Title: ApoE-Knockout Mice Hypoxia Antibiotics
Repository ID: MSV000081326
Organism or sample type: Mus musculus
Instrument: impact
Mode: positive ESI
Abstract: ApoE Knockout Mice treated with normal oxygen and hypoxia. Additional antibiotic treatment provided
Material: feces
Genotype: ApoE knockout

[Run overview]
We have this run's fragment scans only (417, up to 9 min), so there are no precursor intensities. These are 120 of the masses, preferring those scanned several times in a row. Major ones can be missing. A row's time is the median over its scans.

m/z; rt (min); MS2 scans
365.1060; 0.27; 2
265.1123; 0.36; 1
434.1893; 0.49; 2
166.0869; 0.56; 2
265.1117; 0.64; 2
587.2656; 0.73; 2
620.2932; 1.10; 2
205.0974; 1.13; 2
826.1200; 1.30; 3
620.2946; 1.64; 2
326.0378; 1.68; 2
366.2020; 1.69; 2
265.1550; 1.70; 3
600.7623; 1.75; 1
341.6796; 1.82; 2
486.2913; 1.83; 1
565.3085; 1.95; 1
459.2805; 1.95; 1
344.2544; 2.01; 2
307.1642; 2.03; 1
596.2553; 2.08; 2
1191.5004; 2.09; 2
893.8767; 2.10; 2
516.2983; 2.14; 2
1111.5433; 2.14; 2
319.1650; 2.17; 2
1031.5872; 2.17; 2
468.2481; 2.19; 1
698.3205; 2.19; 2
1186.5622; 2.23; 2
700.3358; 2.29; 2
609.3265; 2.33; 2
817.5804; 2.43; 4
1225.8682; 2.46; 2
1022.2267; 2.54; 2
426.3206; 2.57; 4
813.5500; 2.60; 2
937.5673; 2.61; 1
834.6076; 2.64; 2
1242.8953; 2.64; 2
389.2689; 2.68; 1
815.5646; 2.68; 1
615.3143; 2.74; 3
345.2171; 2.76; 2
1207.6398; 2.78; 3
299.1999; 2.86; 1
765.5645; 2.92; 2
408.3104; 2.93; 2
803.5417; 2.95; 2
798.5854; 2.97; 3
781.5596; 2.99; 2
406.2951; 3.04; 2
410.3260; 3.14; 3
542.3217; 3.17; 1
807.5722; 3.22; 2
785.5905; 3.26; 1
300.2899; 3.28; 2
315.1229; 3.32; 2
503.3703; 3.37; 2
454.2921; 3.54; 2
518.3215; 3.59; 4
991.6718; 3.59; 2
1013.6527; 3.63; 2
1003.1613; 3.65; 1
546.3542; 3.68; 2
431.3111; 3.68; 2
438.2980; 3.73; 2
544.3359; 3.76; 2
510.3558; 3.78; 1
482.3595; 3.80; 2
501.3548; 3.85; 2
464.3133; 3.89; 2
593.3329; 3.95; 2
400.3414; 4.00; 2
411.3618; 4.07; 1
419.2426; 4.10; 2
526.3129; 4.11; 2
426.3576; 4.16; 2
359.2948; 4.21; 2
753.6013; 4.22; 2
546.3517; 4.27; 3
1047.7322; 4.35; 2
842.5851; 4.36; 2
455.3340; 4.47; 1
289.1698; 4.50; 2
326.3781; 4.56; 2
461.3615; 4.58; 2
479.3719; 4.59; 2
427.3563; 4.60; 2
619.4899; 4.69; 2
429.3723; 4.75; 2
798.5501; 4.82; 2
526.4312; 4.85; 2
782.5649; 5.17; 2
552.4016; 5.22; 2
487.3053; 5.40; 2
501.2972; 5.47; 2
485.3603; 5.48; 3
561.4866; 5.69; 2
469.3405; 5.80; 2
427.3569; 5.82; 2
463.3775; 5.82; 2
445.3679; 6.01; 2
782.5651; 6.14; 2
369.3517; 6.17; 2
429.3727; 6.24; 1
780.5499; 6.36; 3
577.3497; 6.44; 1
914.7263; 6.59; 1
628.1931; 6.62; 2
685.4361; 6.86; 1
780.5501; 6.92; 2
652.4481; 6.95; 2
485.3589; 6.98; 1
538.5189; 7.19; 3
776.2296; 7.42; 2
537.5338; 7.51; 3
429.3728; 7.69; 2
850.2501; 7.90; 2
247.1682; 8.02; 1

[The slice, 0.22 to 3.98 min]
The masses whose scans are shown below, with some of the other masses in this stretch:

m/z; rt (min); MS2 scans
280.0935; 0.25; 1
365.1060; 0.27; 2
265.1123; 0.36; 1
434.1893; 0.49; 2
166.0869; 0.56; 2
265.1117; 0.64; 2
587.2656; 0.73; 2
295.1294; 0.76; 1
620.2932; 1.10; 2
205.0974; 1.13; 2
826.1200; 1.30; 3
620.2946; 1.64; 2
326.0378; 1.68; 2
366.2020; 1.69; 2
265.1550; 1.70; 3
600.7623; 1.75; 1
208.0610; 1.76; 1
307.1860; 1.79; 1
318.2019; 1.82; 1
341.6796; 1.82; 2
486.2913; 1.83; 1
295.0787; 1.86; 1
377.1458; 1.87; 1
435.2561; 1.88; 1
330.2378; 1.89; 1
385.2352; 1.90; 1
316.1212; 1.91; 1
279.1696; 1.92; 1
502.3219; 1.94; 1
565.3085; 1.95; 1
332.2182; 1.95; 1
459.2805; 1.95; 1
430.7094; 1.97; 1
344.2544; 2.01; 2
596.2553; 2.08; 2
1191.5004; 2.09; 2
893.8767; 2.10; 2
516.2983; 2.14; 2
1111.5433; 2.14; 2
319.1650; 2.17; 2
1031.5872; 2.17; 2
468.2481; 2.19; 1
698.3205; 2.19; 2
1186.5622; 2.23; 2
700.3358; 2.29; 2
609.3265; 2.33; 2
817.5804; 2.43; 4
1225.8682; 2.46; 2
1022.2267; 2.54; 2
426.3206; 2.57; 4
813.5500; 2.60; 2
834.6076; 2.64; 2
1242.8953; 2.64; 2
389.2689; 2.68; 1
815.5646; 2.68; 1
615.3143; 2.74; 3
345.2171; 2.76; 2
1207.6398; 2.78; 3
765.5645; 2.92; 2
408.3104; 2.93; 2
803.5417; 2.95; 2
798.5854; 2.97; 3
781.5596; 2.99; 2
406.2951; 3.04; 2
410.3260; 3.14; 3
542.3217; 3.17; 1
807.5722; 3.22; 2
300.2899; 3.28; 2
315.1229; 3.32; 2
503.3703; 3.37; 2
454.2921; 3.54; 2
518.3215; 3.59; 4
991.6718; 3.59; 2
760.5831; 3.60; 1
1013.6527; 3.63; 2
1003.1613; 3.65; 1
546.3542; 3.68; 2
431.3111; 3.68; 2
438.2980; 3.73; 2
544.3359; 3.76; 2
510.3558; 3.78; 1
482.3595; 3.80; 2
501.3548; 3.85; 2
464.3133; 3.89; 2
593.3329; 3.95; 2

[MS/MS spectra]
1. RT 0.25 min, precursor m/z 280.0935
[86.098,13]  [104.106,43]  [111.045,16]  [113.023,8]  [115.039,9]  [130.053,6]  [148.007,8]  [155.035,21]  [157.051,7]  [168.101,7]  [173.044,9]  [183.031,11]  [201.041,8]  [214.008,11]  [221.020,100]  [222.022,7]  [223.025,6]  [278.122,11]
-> Tentatively Glycero-3-phosphocholine, C[N+](C)(C)CCOP(=O)([O-])OCC(O)CO (C8H20NO6P, [M+Na]+). This scan alone may not settle the call. Confidence 0.53.
Peaks:
- m/z 104.106 C5H14NO+ (C3H6NaO5P lost)
- m/z 111.045 C6H7O2+
- m/z 113.023 C5H5O3+
- m/z 115.039 C5H7O3+
- m/z 168.101 C7H15NNaO2+ (CH5O4P lost)
- m/z 221.020 C5H11NaO6P+ (C3H9N lost)
Candidates for C8H20NO6P [M+Na]+, with the chance of each:
- 0.53 Glycero-3-phosphocholine, C[N+](C)(C)CCOP(=O)([O-])OCC(O)CO
- 0.12 beta-glycerylphosphocholine, C[N+](C)(C)CCOP(=O)([O-])OC(CO)CO
- 0.35 other

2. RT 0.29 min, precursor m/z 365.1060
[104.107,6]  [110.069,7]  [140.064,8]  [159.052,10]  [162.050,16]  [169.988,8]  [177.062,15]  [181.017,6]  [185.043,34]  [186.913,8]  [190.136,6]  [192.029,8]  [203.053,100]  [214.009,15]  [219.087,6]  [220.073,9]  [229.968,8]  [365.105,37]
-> Best ion formula, uncertain: C12H22NaO11+. Confidence 0.84.
Peaks:
- m/z 185.043 C6H10NaO5+ (C6H12O6 lost)
- m/z 203.053 C6H12NaO6+ (C6H10O5 lost)
- m/z 219.087 C9H15O6+ (C3H7NaO5 lost)
- m/z 365.105 C12H22NaO11+ (precursor)

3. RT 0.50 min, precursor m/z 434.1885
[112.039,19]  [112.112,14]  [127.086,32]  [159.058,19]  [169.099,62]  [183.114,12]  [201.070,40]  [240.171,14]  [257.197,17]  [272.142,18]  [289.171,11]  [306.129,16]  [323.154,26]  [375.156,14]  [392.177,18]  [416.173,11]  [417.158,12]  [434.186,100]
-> Ion C17H32N5O4S2+, likely [M+H]+ of C17H31N5O4S2; structure open. This scan alone may not settle the call. Confidence 0.80.
Peaks:
- m/z 112.039 C5H6NO2+
- m/z 112.112 C7H14N+
- m/z 127.086 C6H11N2O+
- m/z 159.058 C6H11N2OS+
- m/z 240.171 C12H22N3O2+ (C5H10N2O2S2 lost)
- m/z 257.197 C12H25N4O2+ (C5H7NO2S2 lost)
- m/z 272.142 C12H22N3O2S+ (C5H10N2O2S lost)
- m/z 323.154 C15H23N4O2S+
- m/z 392.177 C15H30N5O3S2+ (C2H2O lost)
- m/z 434.186 C17H32N5O4S2+ (precursor)

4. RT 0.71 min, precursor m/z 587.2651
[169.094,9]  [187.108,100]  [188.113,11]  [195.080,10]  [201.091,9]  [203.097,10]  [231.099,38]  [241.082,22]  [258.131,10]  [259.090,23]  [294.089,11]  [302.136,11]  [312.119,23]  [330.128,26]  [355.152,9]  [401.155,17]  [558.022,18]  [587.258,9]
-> Ion C24H39N6O11+, likely [M+H]+ of C24H38N6O11; structure open. Confidence 0.87. Likely class: Polypeptides. This scan alone may not settle the call.
Peaks:
- m/z 187.108 C8H15N2O3+
- m/z 195.080 C14H11O+
- m/z 201.091 C13H13O2+
- m/z 241.082 C10H13N2O5+
- m/z 258.131 C7H20N3O7+
- m/z 312.119 C13H18N3O6+
- m/z 355.152 C16H23N2O7+
- m/z 401.155 C17H25N2O9+ (C7H14N4O2 lost)
Candidates for C24H38N6O11 [M+H]+, with the chance of each:
- 0.16 CC(NC(=O)C1CCCN1C(=O)C(C)NC(=O)C(C)NC(=O)C(CCC(=O)O)NC(=O)C(N)CCC(=O)O)C(=O)O (in silico)
- 0.84 other

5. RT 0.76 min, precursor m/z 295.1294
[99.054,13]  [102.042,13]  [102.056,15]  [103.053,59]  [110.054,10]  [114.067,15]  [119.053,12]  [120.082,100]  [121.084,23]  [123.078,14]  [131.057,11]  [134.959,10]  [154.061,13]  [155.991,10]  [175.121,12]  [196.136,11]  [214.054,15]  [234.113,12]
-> Best ion formula, uncertain: C14H19N2O5+.

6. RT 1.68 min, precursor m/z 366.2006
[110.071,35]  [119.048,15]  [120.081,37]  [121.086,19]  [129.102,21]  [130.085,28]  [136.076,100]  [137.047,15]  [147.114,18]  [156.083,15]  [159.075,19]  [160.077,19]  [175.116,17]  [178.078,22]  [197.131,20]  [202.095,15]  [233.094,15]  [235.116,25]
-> Ion C18H28N3O5+, likely [M+H]+ of C18H27N3O5; structure open. This scan alone may not settle the call. Confidence 0.70.
Peaks:
- m/z 110.071 C5H8N3+
- m/z 119.048 C6H5N3+•
- m/z 120.081 C8H10N+
- m/z 121.086 C5H13O3+
- m/z 129.102 C6H13N2O+
- m/z 136.076 C8H10NO+
- m/z 137.047 C7H7NO2+•
- m/z 147.114 C6H15N2O2+
- m/z 160.077 C10H10NO+
- m/z 178.078 C14H10+•
- m/z 233.094 C15H11N3+•
Candidates for C18H27N3O5 [M+H]+, with the chance of each:
- 0.13 Tyr-Ala-Leu, CC(C)CC(NC(=O)C(C)NC(=O)C(N)Cc1ccc(O)cc1)C(=O)O
- 0.06 Tyr-Ile-Ala, CCC(C)C(NC(=O)C(N)Cc1ccc(O)cc1)C(=O)NC(C)C(=O)O
- 0.04 Ile-Tyr-Ala, CCC(C)C(N)C(=O)NC(Cc1ccc(O)cc1)C(=O)NC(C)C(=O)O
- 0.04 Leu-Tyr-Ala, CC(C)CC(N)C(=O)NC(Cc1ccc(O)cc1)C(=O)NC(C)C(=O)O
- 0.03 Tyr-Ala-Ile, CCC(C)C(NC(=O)C(C)NC(=O)C(N)Cc1ccc(O)cc1)C(=O)O
- 0.70 other

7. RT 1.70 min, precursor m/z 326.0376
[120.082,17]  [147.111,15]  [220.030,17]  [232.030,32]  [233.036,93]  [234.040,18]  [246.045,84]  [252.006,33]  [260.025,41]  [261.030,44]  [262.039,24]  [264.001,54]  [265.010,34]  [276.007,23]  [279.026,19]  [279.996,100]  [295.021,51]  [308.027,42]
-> Likely Urothion, CSc1c(C(O)CO)sc2nc3nc(N)[nH]c(=O)c3nc12 (C11H11N5O3S2, [M+H]+). Confidence 0.76.
Peaks:
- m/z 120.082 C8H10N+
- m/z 220.030 C8H6N5OS+ (C3H6O2S lost)
- m/z 233.036 C9H7N5OS+•
- m/z 246.045 C10H8N5OS+ (CH4O2S lost)
- m/z 260.025 C10H6N5O2S+
- m/z 261.030 C10H7N5O2S+•
- m/z 262.039 C10H8N5O2S+ (CH4OS lost)
- m/z 264.001 C9H6N5OS2+ from *c1sc2nc3nc(N)[nH]c(=O)c3nc2c1SC
- m/z 279.026 C10H9N5OS2+•
- m/z 279.996 C9H6N5O2S2+ (C2H6O lost)
- m/z 308.027 C11H10N5O2S2+ (H2O lost)
Candidates for C11H11N5O3S2 [M+H]+, with the chance of each:
- 0.76 Urothion, CSc1c(C(O)CO)sc2nc3nc(N)[nH]c(=O)c3nc12
- 0.24 other

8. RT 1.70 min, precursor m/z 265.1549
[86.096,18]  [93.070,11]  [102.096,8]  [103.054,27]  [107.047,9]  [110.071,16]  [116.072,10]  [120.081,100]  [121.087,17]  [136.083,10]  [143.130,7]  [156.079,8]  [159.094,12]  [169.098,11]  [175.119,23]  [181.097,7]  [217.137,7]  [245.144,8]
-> [M+H]+ of C14H20N2O3; a weak lead is Phenylalanylvaline, CC(C)C(NC(=O)C(N)Cc1ccccc1)C(=O)O or something close to it. Confidence 0.57. Likely class: Carboxylic acids and derivatives.
Peaks:
- m/z 86.096 C5H12N+ (C9H9NO3 lost)
- m/z 93.070 C7H9+ (C7H12N2O3 lost)
- m/z 103.054 C8H7+ (C6H14N2O3 lost)
- m/z 116.072 C5H10NO2+ (C9H11NO lost)
- m/z 120.081 C8H10N+ (C6H11NO3 lost)
- m/z 169.098 C8H13N2O2+ (C6H8O lost)
- m/z 181.097 C9H13N2O2+ (C5H8O lost)

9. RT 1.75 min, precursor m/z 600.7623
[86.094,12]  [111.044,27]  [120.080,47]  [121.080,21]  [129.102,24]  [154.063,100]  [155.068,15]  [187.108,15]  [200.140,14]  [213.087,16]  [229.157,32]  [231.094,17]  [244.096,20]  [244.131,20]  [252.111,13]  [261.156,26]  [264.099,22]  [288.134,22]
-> Low-mass fragments fit 120.080 C8H10N+. Often a marker: 120.080 (phenylalanine immonium); isomers are possible.

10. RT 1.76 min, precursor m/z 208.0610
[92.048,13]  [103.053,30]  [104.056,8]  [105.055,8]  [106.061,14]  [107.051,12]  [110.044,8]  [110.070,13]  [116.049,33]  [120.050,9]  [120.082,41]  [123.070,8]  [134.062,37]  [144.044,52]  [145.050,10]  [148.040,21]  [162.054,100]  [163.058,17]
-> The ion is C10H10NO4+. This scan alone may not settle the call. Confidence 0.96.
Peaks:
- m/z 103.053 C8H7+ (C2H3NO4 lost)
- m/z 116.049 C8H6N+ (C2H4O4 lost)
- m/z 120.082 C8H10N+ (C2O4 lost)
- m/z 144.044 C9H6NO+ (CH2O2 + H2O lost)
- m/z 148.040 C8H6NO2+ (C2H4O2 lost)
- m/z 162.054 C9H8NO2+ (CH2O2 lost)

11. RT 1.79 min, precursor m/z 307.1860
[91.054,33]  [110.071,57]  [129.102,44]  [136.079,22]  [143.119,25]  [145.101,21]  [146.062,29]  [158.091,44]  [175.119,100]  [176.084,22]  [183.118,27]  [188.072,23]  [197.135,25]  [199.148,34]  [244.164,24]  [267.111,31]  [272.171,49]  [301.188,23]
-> Low-mass fragments fit 110.071 C5H8N3+, 91.054 C7H7+. Often a marker: 110.071 (histidine immonium), 91.054 (benzyl or tropylium); isomers are possible.

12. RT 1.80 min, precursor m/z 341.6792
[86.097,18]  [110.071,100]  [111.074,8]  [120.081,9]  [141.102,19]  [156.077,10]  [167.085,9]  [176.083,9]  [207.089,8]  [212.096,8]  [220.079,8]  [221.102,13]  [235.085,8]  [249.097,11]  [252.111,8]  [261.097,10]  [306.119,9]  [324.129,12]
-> Low-mass fragments fit 120.081 C8H10N+, 110.071 C5H8N3+, 86.097 C5H12N+. Often a marker: 110.071 (histidine immonium), 86.097 (leucine or isoleucine immonium); isomers are possible.

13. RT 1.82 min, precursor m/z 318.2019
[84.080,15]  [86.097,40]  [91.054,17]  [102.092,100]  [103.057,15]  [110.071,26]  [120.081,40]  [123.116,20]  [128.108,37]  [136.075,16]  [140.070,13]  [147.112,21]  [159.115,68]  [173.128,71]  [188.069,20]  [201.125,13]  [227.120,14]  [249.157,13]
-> Best ion formula, uncertain: C14H28N3O5+. This scan alone may not settle the call. Confidence 0.78.
Peaks:
- m/z 84.080 C5H10N+
- m/z 86.097 C5H12N+
- m/z 91.054 C7H7+
- m/z 102.092 C5H12NO+
- m/z 110.071 C5H8N3+
- m/z 120.081 C8H10N+
- m/z 128.108 C7H14NO+ (C7H14N2O4 lost)
- m/z 136.075 C8H10NO+
- m/z 140.070 C7H10NO2+ (C7H18N2O3 lost)
- m/z 147.112 C6H15N2O2+ (C8H13NO3 lost)
- m/z 173.128 C8H17N2O2+ (C6H11NO3 lost)
- m/z 201.125 C12H15N3+•
Candidates for C14H27N3O5 [M+H]+, with the chance of each:
- 0.15 Ser-Ile-Val, CCC(C)C(NC(=O)C(N)CO)C(=O)NC(C(=O)O)C(C)C
- 0.11 Ser-Leu-Val, CC(C)CC(NC(=O)C(N)CO)C(=O)NC(C(=O)O)C(C)C
- 0.07 Leu-Ser-Val, CC(C)CC(N)C(=O)NC(CO)C(=O)NC(C(=O)O)C(C)C
- 0.05 Ile-Ser-Val, CCC(C)C(N)C(=O)NC(CO)C(=O)NC(C(=O)O)C(C)C
- 0.62 other

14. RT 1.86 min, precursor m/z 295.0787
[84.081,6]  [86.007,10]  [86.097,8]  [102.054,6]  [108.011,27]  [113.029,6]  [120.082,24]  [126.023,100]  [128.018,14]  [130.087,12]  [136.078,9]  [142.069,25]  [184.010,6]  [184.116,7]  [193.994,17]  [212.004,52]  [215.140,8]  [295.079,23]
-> Ion C10H19N2O4S2+, likely [M+H]+ of C10H18N2O4S2; structure open. Confidence 0.76.
Peaks:
- m/z 84.081 C5H10N+
- m/z 86.007 C3H4NS+
- m/z 86.097 C5H12N+
- m/z 108.011 C2H6NO2S+ (C8H13NO2S lost)
- m/z 120.082 C8H10N+
- m/z 126.023 C2H8NO3S+ (C8H11NOS lost)
- m/z 130.087 C6H12NO2+ (C4H7NO2S2 lost)
- m/z 136.078 C5H14NOS+ (C5H5NO3S lost)
- m/z 142.069 C7H12NS+ (C3H7NO4S lost)
- m/z 184.010 C4H10NO3S2+ (C6H9NO lost)
- m/z 193.994 C5H8NO3S2+ (C5H11NO lost)
- m/z 212.004 C5H10NO4S2+ (C5H9N lost)
- m/z 215.140 C10H19N2O3+ (OS2 lost)
- m/z 295.079 C10H19N2O4S2+ (precursor)
Candidates for C10H18N2O4S2 [M+H]+, with the chance of each:
- 0.48 CCC(C)C1=NC(C(=O)NCCS(=O)(=O)O)CS1
- 0.52 other

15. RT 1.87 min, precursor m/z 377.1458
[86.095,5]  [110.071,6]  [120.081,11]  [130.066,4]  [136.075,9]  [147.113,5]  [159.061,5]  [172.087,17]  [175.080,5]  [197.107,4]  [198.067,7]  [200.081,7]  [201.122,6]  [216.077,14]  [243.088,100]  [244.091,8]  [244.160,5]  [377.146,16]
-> Likely Riboflavin, Cc1cc2nc3c(=O)[nH]c(=O)nc-3n(CC(O)C(O)C(O)CO)c2cc1C (C17H20N4O6, [M+H]+). Confidence 0.87. Likely class: Pteridines and derivatives.
Peaks:
- m/z 110.071 C5H8N3+
- m/z 120.081 C8H10N+
- m/z 130.066 C9H8N+
- m/z 136.075 C8H10NO+
- m/z 147.113 C6H15N2O2+
- m/z 172.087 C10H10N3+
- m/z 197.107 C13H13N2+ (C4H8N2O6 lost)
- m/z 198.067 C11H8N3O+ (C6H13NO5 lost)
- m/z 200.081 C11H10N3O+ (C6H11NO5 lost)
- m/z 216.077 C11H10N3O2+ (C6H11NO4 lost)
- m/z 377.146 C17H21N4O6+ (precursor)
Candidates for C17H20N4O6 [M+H]+, with the chance of each:
- 0.87 Riboflavin, Cc1cc2nc3c(=O)[nH]c(=O)nc-3n(CC(O)C(O)C(O)CO)c2cc1C
- 0.13 other

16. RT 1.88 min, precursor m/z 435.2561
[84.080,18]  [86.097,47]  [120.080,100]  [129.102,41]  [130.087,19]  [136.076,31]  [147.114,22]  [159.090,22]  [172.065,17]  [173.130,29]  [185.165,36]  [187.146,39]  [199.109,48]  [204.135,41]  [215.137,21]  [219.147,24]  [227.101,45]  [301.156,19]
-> Low-mass fragments fit 136.076 C8H10NO+, 130.087 C6H12NO2+, 120.080 C8H10N+, 86.097 C5H12N+, 84.080 C5H10N+. Often a marker: 136.076 (tyrosine immonium), 120.080 (phenylalanine immonium), 86.097 (leucine or isoleucine immonium); isomers are possible.

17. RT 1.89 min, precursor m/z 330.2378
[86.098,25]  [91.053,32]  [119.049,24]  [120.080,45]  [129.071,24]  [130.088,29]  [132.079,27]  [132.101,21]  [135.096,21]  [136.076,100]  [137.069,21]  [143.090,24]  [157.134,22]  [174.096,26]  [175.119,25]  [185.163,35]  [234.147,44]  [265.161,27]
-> Best ion formula, uncertain: C16H32N3O4+. The call may need more than this one scan.

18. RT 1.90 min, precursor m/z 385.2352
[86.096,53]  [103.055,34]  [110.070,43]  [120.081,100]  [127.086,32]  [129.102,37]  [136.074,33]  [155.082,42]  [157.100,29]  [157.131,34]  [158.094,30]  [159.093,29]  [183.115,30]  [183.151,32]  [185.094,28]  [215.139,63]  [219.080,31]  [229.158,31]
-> Best ion formula, uncertain: C19H33N2O6+. The call may need more than this one scan.

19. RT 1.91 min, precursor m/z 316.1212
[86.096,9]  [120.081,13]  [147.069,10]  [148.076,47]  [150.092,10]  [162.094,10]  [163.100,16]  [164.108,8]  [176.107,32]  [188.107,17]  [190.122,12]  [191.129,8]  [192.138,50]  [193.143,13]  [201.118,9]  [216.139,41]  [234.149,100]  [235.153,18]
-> Candidate ion formulas, none certain: C14H22NO5S+, score 0.37. Low-mass fragments fit 164.108 C10H14NO+, 150.092 C9H12NO+, 120.081 C8H10N+, 86.096 C5H12N+.

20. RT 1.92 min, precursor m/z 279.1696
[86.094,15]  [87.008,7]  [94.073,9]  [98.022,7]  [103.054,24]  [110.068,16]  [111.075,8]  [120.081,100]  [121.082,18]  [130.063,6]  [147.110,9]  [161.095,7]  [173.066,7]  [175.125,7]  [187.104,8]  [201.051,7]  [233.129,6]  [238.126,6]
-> [M+H]+ of C15H22N2O3; a weak lead is Phenylalanylisoleucine, CCC(C)C(NC(=O)C(N)Cc1ccccc1)C(=O)O or something close to it. Confidence 0.59. Likely class: Carboxylic acids and derivatives.
Peaks:
- m/z 87.008 C3H3O3+ (C12H20N2 lost)
- m/z 103.054 C8H7+ (C7H16N2O3 lost)
- m/z 120.081 C8H10N+ (C7H13NO3 lost)
- m/z 161.095 C11H13O+ (C4H10N2O2 lost)
- m/z 233.129 C13H17N2O2+ (C2H6O lost)

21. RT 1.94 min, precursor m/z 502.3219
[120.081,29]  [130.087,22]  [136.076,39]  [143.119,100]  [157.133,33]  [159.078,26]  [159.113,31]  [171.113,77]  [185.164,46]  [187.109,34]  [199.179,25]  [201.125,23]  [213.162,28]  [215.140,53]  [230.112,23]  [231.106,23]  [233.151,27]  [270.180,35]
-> Best ion formula, uncertain: C23H44N5O7+. This scan alone may not settle the call. Confidence 0.73.
Peaks:
- m/z 120.081 C8H10N+
- m/z 130.087 C6H12NO2+
- m/z 136.076 C8H10NO+
- m/z 143.119 C7H15N2O+
- m/z 159.113 C7H15N2O2+
- m/z 171.113 C8H15N2O2+
- m/z 187.109 C8H15N2O3+
- m/z 201.125 C9H17N2O3+
- m/z 215.140 C10H19N2O3+
- m/z 233.151 C10H21N2O4+
- m/z 270.180 C13H24N3O3+

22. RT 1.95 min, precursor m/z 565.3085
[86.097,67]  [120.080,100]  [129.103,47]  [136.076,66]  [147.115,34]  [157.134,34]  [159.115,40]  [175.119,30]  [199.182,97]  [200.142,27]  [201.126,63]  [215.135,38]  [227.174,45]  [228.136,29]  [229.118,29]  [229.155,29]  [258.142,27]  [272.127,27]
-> Low-mass fragments fit 136.076 C8H10NO+, 129.103 C6H13N2O+, 120.080 C8H10N+, 86.097 C5H12N+. Often a marker: 136.076 (tyrosine immonium), 120.080 (phenylalanine immonium), 86.097 (leucine or isoleucine immonium); isomers are possible.

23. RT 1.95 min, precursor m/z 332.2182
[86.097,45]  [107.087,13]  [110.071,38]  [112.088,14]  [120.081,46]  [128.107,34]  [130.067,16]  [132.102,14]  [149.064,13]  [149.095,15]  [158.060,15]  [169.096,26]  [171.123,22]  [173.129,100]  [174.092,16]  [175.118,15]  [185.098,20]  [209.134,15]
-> Best ion formula, uncertain: C15H30N3O5+. This scan alone may not settle the call. Confidence 0.76.
Peaks:
- m/z 86.097 C5H12N+
- m/z 110.071 C5H8N3+
- m/z 112.088 C5H10N3+
- m/z 120.081 C8H10N+
- m/z 128.107 C7H14NO+
- m/z 132.102 C6H14NO2+
- m/z 149.095 C8H11N3+•
- m/z 158.060 C10H8NO+
- m/z 169.096 C8H13N2O2+ (C7H17NO3 lost)
- m/z 173.129 C8H17N2O2+ (C7H13NO3 lost)
- m/z 174.092 C11H12NO+
Candidates for C15H29N3O5 [M+H]+, with the chance of each:
- 0.08 Ser-Leu-Leu, CC(C)CC(NC(=O)C(CC(C)C)NC(=O)C(N)CO)C(=O)O
- 0.07 Thr-Val-Leu, CC(C)CC(NC(=O)C(NC(=O)C(N)C(C)O)C(C)C)C(=O)O
- 0.07 Ser-Ile-Ile, CCC(C)C(NC(=O)C(NC(=O)C(N)CO)C(C)CC)C(=O)O
- 0.04 Ser-Ile-Leu, CCC(C)C(NC(=O)C(N)CO)C(=O)NC(CC(C)C)C(=O)O
- 0.03 Ser-Leu-Ile, CCC(C)C(NC(=O)C(CC(C)C)NC(=O)C(N)CO)C(=O)O
- 0.71 other

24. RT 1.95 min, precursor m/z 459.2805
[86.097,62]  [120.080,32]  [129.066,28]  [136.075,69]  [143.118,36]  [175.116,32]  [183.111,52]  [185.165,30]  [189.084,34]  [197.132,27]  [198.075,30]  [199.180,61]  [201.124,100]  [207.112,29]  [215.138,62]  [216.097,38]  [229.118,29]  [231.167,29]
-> Best ion formula, uncertain: C21H39N4O7+. This scan alone may not settle the call. Confidence 0.69.
Peaks:
- m/z 86.097 C5H12N+
- m/z 120.080 C8H10N+
- m/z 129.066 C5H9N2O2+
- m/z 136.075 C8H10NO+
- m/z 143.118 C7H15N2O+
- m/z 185.165 C10H21N2O+
- m/z 197.132 C15H17+
- m/z 199.180 C11H23N2O+
- m/z 201.124 C9H17N2O3+
- m/z 207.112 C11H15N2O2+
- m/z 215.138 C10H19N2O3+
- m/z 229.118 C10H17N2O4+

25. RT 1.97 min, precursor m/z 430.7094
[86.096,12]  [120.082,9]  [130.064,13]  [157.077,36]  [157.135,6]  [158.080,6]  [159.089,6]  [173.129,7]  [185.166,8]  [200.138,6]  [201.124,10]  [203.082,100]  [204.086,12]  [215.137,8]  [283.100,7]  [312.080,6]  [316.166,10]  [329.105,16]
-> Low-mass fragments fit 157.135 C8H17N2O+, 120.082 C8H10N+, 86.096 C5H12N+.

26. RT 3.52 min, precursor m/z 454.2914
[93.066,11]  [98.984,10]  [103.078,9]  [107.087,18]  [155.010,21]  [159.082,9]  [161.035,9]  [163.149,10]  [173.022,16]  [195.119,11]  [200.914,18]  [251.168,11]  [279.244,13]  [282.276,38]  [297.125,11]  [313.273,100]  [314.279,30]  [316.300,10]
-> Level 3: LPE 16:0 | C21H44NO7P | [M+H]+. The spectrum gives chain length, not branching or attachment site.
Peaks:
- m/z 98.984 H4O4P+
- m/z 155.010 C3H8O5P+
- m/z 163.149 C12H19+
- m/z 173.022 C3H10O6P+
- m/z 313.273 C19H37O3+ (C2H8NO4P lost)

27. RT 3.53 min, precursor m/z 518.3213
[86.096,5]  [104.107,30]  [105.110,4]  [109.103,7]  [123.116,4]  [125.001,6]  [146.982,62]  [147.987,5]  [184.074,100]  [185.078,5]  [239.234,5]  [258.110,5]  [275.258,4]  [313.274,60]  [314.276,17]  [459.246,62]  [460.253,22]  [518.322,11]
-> The ion is C24H50NNaO7P+. Confidence 1.00. Likely class: Glycerophospholipids.
Peaks:
- m/z 86.096 C5H12N+
- m/z 104.107 C5H14NO+
- m/z 146.982 C2H5NaO4P+
- m/z 275.258 C16H35O3+
- m/z 313.274 C19H37O3+
- m/z 459.246 C21H41NaO7P+ (C3H9N lost)
- m/z 518.322 C24H50NNaO7P+ (precursor)

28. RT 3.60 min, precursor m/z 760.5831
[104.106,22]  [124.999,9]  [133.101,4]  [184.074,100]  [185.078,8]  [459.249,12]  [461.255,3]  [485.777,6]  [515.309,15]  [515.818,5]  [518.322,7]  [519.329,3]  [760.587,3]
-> PC 34:1, C42H82NO8P, [M+H]+; phosphatidylcholine by its class-specific fragments. Only the total of carbons and double bonds is known.
Peaks:
- m/z 104.106 C5H14NO+
- m/z 124.999 C2H6O4P+
- m/z 184.074 C5H15NO4P+
- m/z 518.322 C26H49NO7P+
- m/z 760.587 C42H83NO8P+ (precursor)

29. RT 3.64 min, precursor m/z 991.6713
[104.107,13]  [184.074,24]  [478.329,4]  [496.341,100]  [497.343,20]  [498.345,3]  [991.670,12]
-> The ion is C48H101N2O14P2+. Confidence 0.98. Likely class: Glycerophospholipids.
Peaks:
- m/z 104.107 C5H14NO+
- m/z 184.074 C5H15NO4P+
- m/z 991.670 C48H101N2O14P2+ (precursor)

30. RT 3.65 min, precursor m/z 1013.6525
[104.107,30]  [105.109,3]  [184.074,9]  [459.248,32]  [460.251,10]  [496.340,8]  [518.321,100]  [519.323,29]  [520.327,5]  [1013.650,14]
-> The ion is C48H100N2NaO14P2+. Confidence 0.99. Likely class: Glycerophospholipids.
Peaks:
- m/z 104.107 C5H14NO+
- m/z 1013.650 C48H100N2NaO14P2+ (precursor)

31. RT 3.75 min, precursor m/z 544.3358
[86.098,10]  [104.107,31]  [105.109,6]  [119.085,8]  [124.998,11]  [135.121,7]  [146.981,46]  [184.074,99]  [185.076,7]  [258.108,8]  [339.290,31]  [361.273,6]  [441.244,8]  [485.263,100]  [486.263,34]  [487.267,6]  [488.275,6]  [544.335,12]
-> The ion is C26H52NNaO7P+. Confidence 1.00. Likely class: Glycerophospholipids.
Peaks:
- m/z 104.107 C5H14NO+
- m/z 146.981 C2H5NaO4P+
- m/z 339.290 C21H39O3+
- m/z 485.263 C23H43NaO7P+ (C3H9N lost)
- m/z 488.275 C22H44NNaO7P+ (C4H8 lost)
- m/z 544.335 C26H52NNaO7P+ (precursor)

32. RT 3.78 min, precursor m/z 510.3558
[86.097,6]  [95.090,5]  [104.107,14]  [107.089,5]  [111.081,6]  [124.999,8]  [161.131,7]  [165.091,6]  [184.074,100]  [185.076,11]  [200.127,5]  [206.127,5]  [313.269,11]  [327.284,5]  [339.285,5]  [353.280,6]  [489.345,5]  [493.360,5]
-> LPC 17:0, C25H52NO7P, [M+H]+; lysophosphatidylcholine by its class-specific fragments. Branching and the place of the chain on the backbone are not determined.
Peaks:
- m/z 86.097 C5H12N+
- m/z 104.107 C5H14NO+
- m/z 111.081 C7H11O+
- m/z 165.091 C10H13O2+
- m/z 184.074 C5H15NO4P+
- m/z 200.127 C10H18NO3+
- m/z 353.280 C18H42O4P+ (C7H11NO3 lost)

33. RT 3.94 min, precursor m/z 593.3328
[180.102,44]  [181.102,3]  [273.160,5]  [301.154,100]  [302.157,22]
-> The ion is C33H45N4O6+. Confidence 1.00. Likely class: Tetrapyrroles and derivatives.
Peaks:
- m/z 180.102 C10H14NO2+
- m/z 273.160 C16H21N2O2+
- m/z 301.154 C17H21N2O3+

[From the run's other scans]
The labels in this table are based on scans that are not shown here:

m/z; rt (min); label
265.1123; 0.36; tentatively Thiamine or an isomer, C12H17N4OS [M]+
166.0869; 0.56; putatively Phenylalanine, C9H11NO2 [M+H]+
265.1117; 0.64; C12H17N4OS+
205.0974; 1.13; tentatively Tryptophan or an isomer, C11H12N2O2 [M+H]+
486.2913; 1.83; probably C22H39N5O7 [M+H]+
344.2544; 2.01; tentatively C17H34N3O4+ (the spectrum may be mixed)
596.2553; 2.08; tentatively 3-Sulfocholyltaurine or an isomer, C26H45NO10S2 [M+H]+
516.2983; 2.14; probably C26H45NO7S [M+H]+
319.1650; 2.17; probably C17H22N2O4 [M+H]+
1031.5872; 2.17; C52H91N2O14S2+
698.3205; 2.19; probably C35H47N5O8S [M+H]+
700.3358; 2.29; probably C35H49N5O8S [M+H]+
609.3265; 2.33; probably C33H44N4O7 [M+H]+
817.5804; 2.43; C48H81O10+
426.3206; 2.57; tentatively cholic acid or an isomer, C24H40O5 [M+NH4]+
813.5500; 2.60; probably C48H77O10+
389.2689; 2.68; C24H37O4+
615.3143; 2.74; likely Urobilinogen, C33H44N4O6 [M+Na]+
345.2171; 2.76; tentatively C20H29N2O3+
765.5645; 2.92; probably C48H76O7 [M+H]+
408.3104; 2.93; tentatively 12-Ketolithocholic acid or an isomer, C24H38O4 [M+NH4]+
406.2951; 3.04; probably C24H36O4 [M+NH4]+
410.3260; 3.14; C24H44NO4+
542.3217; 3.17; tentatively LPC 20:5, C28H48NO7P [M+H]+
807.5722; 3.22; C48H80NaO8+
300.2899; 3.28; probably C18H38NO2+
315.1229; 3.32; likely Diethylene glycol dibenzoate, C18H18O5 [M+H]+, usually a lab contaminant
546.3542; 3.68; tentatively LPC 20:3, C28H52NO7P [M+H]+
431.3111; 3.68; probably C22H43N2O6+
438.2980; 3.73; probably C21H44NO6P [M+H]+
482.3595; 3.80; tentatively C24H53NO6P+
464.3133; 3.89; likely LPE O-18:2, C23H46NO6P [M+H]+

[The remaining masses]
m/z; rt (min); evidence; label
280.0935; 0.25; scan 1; tentatively Glycero-3-phosphocholine, C8H20NO6P [M+Na]+
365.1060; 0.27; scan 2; tentatively C12H22NaO11+
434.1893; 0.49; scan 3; probably C17H31N5O4S2 [M+H]+
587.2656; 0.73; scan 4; probably C24H38N6O11 [M+H]+
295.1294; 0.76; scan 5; tentatively C14H19N2O5+
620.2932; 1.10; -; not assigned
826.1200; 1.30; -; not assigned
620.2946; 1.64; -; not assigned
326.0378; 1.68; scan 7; likely Urothion, C11H11N5O3S2 [M+H]+
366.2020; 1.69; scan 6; probably C18H27N3O5 [M+H]+
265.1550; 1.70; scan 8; tentatively Phenylalanylvaline or an isomer, C14H20N2O3 [M+H]+
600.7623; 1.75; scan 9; not assigned
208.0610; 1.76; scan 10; probably C10H10NO4+
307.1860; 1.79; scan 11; not assigned
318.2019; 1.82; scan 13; tentatively C14H28N3O5+
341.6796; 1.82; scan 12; not assigned
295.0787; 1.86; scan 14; probably C10H18N2O4S2 [M+H]+
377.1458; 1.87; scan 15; likely Riboflavin, C17H20N4O6 [M+H]+
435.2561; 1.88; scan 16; not assigned
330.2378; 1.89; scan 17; tentatively C16H32N3O4+
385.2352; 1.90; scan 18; tentatively C19H33N2O6+
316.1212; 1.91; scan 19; not assigned
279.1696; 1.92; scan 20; tentatively Phenylalanylisoleucine or an isomer, C15H22N2O3 [M+H]+
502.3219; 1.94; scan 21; tentatively C23H44N5O7+
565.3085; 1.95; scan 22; not assigned
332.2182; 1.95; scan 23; tentatively C15H30N3O5+
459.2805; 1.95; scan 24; tentatively C21H39N4O7+
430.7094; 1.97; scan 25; not assigned
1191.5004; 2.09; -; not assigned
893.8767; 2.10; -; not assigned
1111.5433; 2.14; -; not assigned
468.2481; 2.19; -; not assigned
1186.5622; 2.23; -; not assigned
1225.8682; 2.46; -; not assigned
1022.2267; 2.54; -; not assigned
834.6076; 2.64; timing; probably [2M+NH4]+ of the molecule that gives 426.3206 (tentatively cholic acid or an isomer)
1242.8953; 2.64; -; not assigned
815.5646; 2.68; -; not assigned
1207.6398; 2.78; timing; probably [2M+Na]+ of the molecule that gives 615.3143 (likely Urobilinogen)
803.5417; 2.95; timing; probably [2M+Na]+ of the molecule that gives 408.3104 (tentatively 12-Ketolithocholic acid or an isomer)
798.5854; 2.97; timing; probably [2M+NH4]+ of the molecule that gives 408.3104 (tentatively 12-Ketolithocholic acid or an isomer)
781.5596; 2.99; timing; probably [2M+H]+ of the molecule that gives 408.3104 (tentatively 12-Ketolithocholic acid or an isomer)
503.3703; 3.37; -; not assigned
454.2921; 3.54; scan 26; LPE 16:0, C21H44NO7P [M+H]+
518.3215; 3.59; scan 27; C24H50NNaO7P+
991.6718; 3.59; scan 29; C48H101N2O14P2+
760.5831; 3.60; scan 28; PC 34:1, C42H82NO8P [M+H]+
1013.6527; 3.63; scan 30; C48H100N2NaO14P2+
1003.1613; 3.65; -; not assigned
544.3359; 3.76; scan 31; C26H52NNaO7P+
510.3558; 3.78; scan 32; LPC 17:0, C25H52NO7P [M+H]+
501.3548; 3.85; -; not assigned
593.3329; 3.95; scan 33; C33H45N4O6+

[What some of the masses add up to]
- At 2.57 min, 2 masses probably come from one molecule, tentatively cholic acid or an isomer (C24H40O5): 426.3206 [M+NH4]+ and 834.6076 [2M+NH4]+.
- At 2.74 min, 2 masses probably come from one molecule, likely Urobilinogen (C33H44N4O6): 615.3143 [M+Na]+ and 1207.6398 [2M+Na]+.
- At 2.93 min, 4 masses probably come from one molecule, tentatively 12-Ketolithocholic acid or an isomer (C24H38O4): 408.3104 [M+NH4]+, 781.5596 [2M+H]+, 803.5417 [2M+Na]+ and 798.5854 [2M+NH4]+.